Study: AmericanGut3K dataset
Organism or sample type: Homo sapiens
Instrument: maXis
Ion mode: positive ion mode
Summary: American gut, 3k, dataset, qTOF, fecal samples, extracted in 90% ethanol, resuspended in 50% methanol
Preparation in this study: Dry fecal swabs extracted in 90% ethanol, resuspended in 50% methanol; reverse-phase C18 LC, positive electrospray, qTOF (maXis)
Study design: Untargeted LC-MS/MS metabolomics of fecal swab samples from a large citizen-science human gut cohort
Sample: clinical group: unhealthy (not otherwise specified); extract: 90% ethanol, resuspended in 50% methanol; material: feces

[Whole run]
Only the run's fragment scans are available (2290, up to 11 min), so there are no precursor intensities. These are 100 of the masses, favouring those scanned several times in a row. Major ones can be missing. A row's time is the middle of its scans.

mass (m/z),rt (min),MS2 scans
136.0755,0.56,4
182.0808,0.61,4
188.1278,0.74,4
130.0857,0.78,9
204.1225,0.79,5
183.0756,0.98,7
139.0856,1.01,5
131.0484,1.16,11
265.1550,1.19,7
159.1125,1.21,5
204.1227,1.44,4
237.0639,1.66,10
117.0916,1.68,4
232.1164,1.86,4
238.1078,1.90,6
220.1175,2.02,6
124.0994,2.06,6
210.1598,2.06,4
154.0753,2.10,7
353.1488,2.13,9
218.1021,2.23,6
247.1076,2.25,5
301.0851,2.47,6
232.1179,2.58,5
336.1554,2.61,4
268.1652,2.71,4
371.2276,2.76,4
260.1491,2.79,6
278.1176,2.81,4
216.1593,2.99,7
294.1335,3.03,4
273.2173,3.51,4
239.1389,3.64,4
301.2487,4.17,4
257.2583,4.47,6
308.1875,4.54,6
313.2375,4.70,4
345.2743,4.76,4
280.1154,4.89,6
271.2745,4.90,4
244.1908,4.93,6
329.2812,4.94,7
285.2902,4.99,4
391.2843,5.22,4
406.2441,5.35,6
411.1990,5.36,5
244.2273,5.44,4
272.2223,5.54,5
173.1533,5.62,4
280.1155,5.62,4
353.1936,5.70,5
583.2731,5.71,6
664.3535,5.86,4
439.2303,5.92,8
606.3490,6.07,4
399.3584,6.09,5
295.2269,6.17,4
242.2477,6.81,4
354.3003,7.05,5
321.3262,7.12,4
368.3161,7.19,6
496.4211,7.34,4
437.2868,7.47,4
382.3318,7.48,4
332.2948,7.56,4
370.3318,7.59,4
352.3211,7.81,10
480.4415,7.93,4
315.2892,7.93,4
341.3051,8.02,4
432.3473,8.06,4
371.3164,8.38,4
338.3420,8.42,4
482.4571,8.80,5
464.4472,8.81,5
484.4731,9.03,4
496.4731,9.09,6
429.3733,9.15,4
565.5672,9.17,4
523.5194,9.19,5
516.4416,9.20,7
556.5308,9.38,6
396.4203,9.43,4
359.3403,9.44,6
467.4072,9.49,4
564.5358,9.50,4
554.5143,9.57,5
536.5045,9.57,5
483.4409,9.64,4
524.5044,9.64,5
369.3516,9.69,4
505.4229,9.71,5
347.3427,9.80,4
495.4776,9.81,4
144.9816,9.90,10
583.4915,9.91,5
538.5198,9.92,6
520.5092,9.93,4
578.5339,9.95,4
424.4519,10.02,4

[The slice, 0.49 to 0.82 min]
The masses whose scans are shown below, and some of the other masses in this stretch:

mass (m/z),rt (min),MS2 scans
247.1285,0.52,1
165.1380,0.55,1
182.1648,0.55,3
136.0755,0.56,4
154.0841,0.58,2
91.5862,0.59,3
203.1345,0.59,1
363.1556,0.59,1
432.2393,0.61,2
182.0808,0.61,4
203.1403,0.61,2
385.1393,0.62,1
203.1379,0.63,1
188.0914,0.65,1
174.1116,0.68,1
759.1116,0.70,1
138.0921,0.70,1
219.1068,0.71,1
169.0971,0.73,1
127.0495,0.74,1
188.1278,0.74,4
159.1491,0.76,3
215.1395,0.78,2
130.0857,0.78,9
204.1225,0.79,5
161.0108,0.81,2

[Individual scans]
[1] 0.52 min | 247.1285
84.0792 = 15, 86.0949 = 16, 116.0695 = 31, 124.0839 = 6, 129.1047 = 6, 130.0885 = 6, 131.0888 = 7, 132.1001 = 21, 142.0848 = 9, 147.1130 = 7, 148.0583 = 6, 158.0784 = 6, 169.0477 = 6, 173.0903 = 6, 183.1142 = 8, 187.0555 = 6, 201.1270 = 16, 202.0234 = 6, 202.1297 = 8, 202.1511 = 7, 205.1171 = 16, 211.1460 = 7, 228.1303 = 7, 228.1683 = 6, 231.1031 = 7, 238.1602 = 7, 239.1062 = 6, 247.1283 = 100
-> Ion C10H19N2O5+, likely [M+H]+ of C10H18N2O5; structure open.

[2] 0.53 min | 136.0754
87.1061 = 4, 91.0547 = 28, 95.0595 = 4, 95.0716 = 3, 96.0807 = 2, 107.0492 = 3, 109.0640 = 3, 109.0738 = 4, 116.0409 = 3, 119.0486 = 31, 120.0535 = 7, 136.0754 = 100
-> The ion is C8H10NO+. May be an in-source fragment.
Fragment ions: 91.0547 C7H7+ (CH3NO lost); 107.0492 C7H7O+ (CH3N lost); 109.0640 C7H9O+ (HCN lost); 119.0486 C8H7O+ (NH3 lost); 136.0754 C8H10NO+ (precursor)

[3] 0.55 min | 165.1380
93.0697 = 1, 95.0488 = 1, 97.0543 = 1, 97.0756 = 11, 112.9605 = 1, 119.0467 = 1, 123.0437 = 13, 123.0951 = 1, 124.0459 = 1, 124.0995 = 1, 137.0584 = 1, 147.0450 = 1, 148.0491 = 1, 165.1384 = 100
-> Neutral losses: C5H8 to 97.0756. By mass alone: 97.0756 C5H9N2+.

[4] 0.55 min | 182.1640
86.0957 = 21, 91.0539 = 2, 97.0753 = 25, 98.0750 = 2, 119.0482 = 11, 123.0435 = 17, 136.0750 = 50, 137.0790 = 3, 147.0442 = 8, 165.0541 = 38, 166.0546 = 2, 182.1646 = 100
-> By mass alone: 97.0753 C5H9N2+, 86.0957 C5H12N+. Possible markers: 86.0957 (leucine or isoleucine immonium).

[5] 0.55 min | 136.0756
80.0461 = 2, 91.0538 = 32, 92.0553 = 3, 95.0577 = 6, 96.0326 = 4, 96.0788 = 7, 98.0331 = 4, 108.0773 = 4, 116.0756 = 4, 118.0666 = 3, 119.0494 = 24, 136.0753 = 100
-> The ion is C8H10NO+. May be an in-source fragment.
Fragment ions: 91.0538 C7H7+ (CH3NO lost); 119.0494 C8H7O+ (NH3 lost); 136.0753 C8H10NO+ (precursor)

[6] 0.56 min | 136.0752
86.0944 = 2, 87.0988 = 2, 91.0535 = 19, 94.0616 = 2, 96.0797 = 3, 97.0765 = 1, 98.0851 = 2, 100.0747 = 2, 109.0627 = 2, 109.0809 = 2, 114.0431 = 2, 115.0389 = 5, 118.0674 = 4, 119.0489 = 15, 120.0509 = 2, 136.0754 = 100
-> The ion is C8H10NO+. This scan alone may not settle the call.
Fragment ions: 91.0535 C7H7+ (CH3NO lost); 119.0489 C8H7O+ (NH3 lost); 136.0754 C8H10NO+ (precursor)

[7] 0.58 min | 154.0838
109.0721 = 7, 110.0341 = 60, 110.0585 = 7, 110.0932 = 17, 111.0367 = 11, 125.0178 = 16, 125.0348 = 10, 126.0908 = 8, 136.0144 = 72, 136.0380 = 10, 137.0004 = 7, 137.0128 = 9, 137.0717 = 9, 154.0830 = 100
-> Neutral losses: CO2 to 110.0932. By mass alone: 126.0908 C7H12NO+, 110.0341 C4H4N3O+.

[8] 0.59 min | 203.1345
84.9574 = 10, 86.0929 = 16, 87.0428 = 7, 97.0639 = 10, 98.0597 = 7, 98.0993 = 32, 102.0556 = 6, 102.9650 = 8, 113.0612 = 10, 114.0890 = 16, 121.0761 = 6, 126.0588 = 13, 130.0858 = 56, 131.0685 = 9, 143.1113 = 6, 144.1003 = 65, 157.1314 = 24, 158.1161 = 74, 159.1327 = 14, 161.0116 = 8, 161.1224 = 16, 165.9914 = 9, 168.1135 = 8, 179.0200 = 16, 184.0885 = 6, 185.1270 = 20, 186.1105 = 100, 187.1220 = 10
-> Neutral losses: C2H2O to 161.1224.

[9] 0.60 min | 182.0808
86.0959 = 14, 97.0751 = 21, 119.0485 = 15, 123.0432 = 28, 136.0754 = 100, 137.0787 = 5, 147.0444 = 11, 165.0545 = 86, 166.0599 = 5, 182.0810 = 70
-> Neutral formula C9H11NO3 ([M+H]+); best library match Tyrosine, SMILES c1cc(CC(N)C(=O)O)ccc1O. Isomers are not excluded.
Fragment ions: 119.0485 C8H7O+ (CH5NO2 lost); 123.0432 C7H7O2+ (C2H5NO lost); 136.0754 C8H10NO+ (CH2O2 lost); 147.0444 C9H7O2+ (H2O + NH3 lost); 165.0545 C9H9O3+ (NH3 lost); 182.0810 C9H12NO3+ (precursor)

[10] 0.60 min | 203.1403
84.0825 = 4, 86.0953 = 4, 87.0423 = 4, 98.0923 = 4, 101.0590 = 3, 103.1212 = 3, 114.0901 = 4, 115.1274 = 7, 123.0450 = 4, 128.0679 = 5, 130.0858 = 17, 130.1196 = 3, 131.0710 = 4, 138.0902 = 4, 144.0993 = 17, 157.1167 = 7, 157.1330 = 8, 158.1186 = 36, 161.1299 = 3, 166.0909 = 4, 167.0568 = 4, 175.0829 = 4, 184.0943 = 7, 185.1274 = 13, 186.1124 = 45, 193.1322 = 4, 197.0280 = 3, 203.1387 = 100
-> Neutral losses: NH3 to 186.1124, CH3NO to 158.1186. By mass alone: 157.1330 C8H17N2O+, 130.0858 C6H12NO2+.

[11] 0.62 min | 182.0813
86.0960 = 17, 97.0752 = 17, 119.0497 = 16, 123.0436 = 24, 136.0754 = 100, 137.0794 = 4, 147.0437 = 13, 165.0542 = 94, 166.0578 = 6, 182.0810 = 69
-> Level 2: Tyrosine | C9H11NO3 | [M+H]+ | NC(Cc1ccc(O)cc1)C(=O)O.
Fragment ions: 119.0497 C8H7O+ (CH5NO2 lost); 123.0436 C7H7O2+ (C2H5NO lost); 136.0754 C8H10NO+ (CH2O2 lost); 147.0437 C9H7O2+ (H2O + NH3 lost); 165.0542 C9H9O3+ (NH3 lost); 182.0810 C9H12NO3+ (precursor)

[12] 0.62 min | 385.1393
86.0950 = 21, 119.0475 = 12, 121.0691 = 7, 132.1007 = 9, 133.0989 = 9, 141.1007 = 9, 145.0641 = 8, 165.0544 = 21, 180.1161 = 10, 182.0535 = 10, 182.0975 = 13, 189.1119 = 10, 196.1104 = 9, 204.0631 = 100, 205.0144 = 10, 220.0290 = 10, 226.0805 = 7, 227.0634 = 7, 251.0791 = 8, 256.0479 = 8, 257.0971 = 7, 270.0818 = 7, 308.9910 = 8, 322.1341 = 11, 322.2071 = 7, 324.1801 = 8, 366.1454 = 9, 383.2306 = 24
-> Tentative composition C20H21N2O6+.
Fragment ions: 132.1007 C6H14NO2+; 145.0641 C10H9O+; 165.0544 C9H9O3+

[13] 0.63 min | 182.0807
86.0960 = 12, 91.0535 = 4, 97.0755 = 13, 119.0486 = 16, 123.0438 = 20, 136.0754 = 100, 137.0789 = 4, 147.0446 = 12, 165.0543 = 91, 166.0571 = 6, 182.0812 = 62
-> C9H11NO3, seen as [M+H]+. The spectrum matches Tyrosine, NC(Cc1ccc(O)cc1)C(=O)O (MSI level 2).
Fragment ions: 119.0486 C8H7O+ (CH5NO2 lost); 123.0438 C7H7O2+ (C2H5NO lost); 136.0754 C8H10NO+ (CH2O2 lost); 165.0543 C9H9O3+ (NH3 lost); 182.0812 C9H12NO3+ (precursor)

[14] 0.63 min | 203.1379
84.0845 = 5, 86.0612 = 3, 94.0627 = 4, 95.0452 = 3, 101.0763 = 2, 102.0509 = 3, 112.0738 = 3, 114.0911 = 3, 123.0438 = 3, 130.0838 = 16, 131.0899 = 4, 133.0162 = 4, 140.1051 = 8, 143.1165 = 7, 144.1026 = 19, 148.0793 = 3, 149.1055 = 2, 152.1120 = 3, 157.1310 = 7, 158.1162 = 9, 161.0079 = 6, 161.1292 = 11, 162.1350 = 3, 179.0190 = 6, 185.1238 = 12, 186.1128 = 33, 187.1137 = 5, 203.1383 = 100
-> Neutral losses: CH3NO to 158.1162, CH2O2 to 157.1310, C2H4O2 to 143.1165. By mass alone: 114.0911 C6H12NO+.

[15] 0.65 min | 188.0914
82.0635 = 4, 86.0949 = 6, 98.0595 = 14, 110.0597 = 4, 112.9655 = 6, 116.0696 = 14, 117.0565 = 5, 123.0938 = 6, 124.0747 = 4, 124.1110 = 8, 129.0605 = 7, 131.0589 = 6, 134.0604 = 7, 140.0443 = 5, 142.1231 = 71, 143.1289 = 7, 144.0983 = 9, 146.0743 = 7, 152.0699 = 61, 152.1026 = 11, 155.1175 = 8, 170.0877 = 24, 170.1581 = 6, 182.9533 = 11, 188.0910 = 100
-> Tentative composition C8H14NO4+. This ion alone may not settle the call.

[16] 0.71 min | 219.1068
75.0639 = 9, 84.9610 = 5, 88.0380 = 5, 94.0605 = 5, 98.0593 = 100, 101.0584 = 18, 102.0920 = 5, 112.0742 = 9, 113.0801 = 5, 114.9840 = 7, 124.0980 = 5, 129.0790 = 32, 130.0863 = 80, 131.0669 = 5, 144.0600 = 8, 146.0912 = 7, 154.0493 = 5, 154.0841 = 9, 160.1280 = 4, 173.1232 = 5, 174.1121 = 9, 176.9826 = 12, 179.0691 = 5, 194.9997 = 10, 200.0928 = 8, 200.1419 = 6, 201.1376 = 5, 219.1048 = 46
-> Not annotated.

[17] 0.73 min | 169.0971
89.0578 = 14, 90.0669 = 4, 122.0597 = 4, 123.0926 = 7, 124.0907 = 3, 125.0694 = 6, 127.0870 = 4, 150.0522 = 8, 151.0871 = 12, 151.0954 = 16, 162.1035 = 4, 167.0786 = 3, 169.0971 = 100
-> Tentative composition C8H13N2O2+.

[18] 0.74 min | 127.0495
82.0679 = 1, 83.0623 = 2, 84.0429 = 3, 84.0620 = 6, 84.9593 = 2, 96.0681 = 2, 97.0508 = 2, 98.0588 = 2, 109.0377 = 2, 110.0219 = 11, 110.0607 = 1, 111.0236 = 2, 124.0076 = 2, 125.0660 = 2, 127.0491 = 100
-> Neutral losses: NH3 to 110.0219, H2O to 109.0377, HNCO to 84.0429. By mass alone: 97.0508 C3H5N4+.

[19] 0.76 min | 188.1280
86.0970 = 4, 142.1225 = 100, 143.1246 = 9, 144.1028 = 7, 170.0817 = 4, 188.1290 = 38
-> Ion C9H18NO3+, likely [M+H]+ of C9H17NO3; structure open. This scan alone may not settle the call.
Fragment ions: 142.1225 C8H16NO+ (CH2O2 lost); 188.1290 C9H18NO3+ (precursor)
Possible structures for C9H17NO3 [M+H]+ (probability): 4-methyl-2-(propanoylamino)pentanoic acid, CCC(=O)NC(CC(C)C)C(=O)O (0.04); 4-methyl-2-(2-oxopropylamino)pentanoic acid, CC(=O)CNC(CC(C)C)C(=O)O (0.04); 3-methyl-2-(propanoylamino)pentanoic acid, CCC(=O)NC(C(=O)O)C(C)CC (in silico) (0.03); other (0.89)

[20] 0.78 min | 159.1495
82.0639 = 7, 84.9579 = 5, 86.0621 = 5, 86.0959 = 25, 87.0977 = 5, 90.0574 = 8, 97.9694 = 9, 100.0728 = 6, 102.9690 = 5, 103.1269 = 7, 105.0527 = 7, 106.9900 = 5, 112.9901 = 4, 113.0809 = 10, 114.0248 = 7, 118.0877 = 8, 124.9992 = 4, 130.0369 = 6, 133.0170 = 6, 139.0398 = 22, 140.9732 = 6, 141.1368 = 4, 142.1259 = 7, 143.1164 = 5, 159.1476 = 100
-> Tentative composition C8H19N2O+.

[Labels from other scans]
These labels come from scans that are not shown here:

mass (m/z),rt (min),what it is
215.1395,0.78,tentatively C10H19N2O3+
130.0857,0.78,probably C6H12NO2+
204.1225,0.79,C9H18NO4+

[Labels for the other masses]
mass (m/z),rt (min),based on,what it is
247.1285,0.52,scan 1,probably C10H18N2O5 [M+H]+
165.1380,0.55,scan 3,no label
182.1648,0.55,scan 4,no label
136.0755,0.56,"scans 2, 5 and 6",C8H10NO+
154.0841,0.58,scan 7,no label
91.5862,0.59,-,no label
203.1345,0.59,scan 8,no label
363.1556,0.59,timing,probably [2M+H]+ of the molecule that gives 182.0808 (putatively Tyrosine)
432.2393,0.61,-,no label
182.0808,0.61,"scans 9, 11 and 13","putatively Tyrosine, C9H11NO3 [M+H]+"
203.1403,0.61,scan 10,no label
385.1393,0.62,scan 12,tentatively C20H21N2O6+
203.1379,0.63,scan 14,no label
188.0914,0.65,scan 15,tentatively C8H14NO4+
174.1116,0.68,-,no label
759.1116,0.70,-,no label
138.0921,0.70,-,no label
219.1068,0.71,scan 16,no label
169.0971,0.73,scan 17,tentatively C8H13N2O2+
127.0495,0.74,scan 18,no label
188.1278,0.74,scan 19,probably C9H17NO3 [M+H]+
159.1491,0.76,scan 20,tentatively C8H19N2O+
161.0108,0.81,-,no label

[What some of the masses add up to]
- At 0.61 min, 2 masses probably come from one molecule, putatively Tyrosine (C9H11NO3): 182.0808 [M+H]+ and 363.1556 [2M+H]+.